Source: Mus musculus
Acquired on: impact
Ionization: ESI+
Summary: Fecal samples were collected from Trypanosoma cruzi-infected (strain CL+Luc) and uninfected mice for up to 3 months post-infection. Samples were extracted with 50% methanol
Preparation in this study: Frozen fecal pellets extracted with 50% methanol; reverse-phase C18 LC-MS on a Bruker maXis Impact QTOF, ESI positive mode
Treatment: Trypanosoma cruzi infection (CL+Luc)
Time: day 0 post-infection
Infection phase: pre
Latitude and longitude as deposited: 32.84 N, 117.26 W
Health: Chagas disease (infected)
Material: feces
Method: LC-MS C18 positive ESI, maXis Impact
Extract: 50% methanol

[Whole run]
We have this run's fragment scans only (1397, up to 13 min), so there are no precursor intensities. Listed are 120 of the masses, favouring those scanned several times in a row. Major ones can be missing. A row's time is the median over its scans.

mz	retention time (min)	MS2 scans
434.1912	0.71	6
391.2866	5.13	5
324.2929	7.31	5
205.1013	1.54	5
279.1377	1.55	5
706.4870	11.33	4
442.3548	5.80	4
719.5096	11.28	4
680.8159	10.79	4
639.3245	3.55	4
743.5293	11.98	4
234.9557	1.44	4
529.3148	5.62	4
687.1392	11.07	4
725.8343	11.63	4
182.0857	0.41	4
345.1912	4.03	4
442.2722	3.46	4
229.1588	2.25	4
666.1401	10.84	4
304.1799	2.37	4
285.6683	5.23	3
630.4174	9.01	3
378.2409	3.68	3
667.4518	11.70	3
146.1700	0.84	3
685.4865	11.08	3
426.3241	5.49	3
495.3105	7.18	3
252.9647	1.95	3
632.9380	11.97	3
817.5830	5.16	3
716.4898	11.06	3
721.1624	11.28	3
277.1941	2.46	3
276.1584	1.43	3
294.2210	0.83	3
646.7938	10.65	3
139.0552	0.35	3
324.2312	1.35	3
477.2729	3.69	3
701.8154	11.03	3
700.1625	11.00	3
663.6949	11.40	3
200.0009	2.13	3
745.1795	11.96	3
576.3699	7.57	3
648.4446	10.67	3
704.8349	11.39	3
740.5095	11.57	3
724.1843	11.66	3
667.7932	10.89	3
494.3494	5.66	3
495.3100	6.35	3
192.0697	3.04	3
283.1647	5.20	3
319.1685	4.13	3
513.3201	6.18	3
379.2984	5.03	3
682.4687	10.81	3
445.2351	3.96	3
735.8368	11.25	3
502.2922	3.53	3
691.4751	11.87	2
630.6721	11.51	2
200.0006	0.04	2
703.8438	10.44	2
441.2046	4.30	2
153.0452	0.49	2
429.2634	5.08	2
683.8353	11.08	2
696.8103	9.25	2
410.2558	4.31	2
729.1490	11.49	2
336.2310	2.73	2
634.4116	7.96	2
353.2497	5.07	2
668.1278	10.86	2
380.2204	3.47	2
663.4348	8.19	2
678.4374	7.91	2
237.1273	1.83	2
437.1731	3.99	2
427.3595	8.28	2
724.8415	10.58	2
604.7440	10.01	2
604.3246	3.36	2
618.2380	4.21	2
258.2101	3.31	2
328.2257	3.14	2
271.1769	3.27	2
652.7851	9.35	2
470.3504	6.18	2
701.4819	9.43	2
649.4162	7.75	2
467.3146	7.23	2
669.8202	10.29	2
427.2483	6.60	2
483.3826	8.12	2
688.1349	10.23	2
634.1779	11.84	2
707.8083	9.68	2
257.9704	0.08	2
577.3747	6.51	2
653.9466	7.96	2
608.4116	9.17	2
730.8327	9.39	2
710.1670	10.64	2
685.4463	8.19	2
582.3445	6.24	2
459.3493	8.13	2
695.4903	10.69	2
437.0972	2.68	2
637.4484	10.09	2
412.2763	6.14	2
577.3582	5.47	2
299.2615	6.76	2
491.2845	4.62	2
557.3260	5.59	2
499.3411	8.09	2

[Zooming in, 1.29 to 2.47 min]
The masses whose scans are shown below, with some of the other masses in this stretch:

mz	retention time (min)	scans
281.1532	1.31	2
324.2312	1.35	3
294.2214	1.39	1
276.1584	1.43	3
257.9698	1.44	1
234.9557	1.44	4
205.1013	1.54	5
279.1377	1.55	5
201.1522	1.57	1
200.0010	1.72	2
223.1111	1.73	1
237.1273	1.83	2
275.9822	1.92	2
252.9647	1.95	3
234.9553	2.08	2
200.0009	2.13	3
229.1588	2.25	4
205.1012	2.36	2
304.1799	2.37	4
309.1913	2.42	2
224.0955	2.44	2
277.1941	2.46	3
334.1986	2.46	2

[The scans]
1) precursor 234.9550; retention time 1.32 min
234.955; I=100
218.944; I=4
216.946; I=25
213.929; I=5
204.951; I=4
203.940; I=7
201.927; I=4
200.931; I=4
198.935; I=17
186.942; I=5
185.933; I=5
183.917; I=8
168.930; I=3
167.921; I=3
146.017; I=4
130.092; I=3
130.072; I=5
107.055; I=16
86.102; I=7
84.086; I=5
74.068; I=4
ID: Reads as inorganic or metal-containing ion.

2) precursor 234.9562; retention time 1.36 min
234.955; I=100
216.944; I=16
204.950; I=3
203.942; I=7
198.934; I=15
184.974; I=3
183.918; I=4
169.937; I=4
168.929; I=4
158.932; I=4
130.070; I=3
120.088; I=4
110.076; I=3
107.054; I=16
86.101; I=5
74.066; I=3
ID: Reads as inorganic or metal-containing ion.

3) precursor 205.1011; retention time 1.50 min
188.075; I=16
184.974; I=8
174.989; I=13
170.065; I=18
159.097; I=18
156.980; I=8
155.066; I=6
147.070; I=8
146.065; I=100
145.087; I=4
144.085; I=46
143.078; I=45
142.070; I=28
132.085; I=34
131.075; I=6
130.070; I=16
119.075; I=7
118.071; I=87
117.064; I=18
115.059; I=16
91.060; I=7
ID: Likely formula C11H12N2O2 ([M+H]+, ion C11H13N2O2+). Much of the strong signal is not assigned to this ion.

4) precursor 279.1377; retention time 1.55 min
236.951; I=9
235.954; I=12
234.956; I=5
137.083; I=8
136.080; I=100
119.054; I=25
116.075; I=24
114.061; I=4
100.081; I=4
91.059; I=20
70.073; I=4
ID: Tentative composition C14H19N2O4+. A better scan would help confirm this. Much of the strong signal is not assigned to this ion.

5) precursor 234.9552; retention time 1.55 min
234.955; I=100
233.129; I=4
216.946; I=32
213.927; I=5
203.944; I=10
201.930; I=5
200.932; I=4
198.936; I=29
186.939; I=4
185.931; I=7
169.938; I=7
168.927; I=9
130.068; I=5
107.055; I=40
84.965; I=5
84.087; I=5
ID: Reads as inorganic or metal-containing ion.

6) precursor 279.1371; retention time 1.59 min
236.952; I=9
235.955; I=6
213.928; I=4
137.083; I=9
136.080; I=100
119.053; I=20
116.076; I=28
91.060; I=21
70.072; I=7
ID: Tentative composition C14H19N2O4+. A better scan would help confirm this. Much of the strong signal is not assigned to this ion.

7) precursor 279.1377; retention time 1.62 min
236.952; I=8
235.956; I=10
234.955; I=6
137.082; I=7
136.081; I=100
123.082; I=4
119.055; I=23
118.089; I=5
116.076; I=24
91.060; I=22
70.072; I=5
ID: Tentative composition C14H19N2O4+. A better scan would help confirm this. Much of the strong signal is not assigned to this ion.

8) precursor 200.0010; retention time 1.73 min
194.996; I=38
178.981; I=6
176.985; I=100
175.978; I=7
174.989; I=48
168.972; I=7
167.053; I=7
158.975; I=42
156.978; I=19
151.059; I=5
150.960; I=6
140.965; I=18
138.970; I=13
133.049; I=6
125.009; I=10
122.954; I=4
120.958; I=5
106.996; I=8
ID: Reads as inorganic or metal-containing ion.

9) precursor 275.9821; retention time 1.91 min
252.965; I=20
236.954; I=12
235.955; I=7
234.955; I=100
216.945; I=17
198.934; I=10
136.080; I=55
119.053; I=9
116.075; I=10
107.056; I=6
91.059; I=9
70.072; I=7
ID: Reads as inorganic or metal-containing ion.

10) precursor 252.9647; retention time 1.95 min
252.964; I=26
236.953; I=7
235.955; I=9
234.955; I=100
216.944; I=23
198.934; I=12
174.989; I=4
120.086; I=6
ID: Reads as inorganic or metal-containing ion.

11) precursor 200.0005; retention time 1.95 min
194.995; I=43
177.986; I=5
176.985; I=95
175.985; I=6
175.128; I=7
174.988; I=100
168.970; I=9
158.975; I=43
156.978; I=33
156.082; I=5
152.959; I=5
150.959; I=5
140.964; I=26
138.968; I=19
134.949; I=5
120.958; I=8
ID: Reads as inorganic or metal-containing ion.

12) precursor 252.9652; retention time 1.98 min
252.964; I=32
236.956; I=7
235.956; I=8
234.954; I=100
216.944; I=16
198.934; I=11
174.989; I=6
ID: Reads as inorganic or metal-containing ion.

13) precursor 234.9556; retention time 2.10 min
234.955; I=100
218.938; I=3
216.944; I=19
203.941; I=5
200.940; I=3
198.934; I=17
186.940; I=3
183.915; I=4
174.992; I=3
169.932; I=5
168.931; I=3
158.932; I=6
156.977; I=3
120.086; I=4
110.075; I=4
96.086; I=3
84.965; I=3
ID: Reads as inorganic or metal-containing ion.

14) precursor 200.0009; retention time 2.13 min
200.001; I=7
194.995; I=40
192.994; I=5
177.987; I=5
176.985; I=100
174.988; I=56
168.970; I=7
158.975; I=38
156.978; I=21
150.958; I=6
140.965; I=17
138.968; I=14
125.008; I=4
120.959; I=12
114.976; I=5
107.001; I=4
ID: Reads as inorganic or metal-containing ion.

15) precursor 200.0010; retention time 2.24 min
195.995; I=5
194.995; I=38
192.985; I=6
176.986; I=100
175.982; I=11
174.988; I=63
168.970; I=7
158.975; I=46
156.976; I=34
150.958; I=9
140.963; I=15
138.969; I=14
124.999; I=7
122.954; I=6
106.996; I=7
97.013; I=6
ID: Reads as inorganic or metal-containing ion.

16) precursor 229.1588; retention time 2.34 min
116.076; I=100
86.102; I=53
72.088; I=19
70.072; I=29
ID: Tentative composition C16H21O+. May be an in-source fragment. Much of the strong signal is not assigned to this ion.

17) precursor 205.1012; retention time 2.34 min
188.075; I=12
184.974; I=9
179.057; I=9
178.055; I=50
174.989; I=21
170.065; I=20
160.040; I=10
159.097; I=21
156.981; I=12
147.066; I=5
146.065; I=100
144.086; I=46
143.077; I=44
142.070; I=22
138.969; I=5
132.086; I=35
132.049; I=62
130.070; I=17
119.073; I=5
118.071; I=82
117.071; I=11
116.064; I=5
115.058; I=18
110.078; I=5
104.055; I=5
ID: Likely formula C11H12N2O2 ([M+H]+, ion C11H13N2O2+). Much of the strong signal is not assigned to this ion.

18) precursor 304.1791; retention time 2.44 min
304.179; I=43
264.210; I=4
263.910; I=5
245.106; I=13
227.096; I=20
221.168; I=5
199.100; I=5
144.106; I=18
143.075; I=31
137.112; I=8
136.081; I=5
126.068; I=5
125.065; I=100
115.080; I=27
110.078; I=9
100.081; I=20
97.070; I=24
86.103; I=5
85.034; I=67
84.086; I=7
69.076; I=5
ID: Ion formula C14H26NO6+; adduct and structure open. Much of the strong signal is not assigned to this ion.

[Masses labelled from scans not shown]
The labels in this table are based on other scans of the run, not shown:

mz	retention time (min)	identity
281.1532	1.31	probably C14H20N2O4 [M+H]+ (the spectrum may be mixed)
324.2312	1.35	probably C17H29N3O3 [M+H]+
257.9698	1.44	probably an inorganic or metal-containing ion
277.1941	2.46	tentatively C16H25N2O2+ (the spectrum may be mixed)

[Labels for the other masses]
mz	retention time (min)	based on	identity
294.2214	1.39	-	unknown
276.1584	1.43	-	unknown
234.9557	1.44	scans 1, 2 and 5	probably an inorganic or metal-containing ion
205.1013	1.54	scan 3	probably C11H12N2O2 [M+H]+ (the spectrum may be mixed)
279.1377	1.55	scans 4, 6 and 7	tentatively C14H19N2O4+ (the spectrum may be mixed)
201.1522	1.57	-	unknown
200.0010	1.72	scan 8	probably an inorganic or metal-containing ion
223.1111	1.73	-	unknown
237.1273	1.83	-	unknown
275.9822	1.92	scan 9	probably an inorganic or metal-containing ion
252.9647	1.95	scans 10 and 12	probably an inorganic or metal-containing ion
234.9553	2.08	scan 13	probably an inorganic or metal-containing ion
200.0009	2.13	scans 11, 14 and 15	probably an inorganic or metal-containing ion
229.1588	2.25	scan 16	tentatively C16H21O+ (the spectrum may be mixed)
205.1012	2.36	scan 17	probably C11H12N2O2 [M+H]+ (the spectrum may be mixed)
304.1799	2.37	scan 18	probably C14H26NO6+ (the spectrum may be mixed)
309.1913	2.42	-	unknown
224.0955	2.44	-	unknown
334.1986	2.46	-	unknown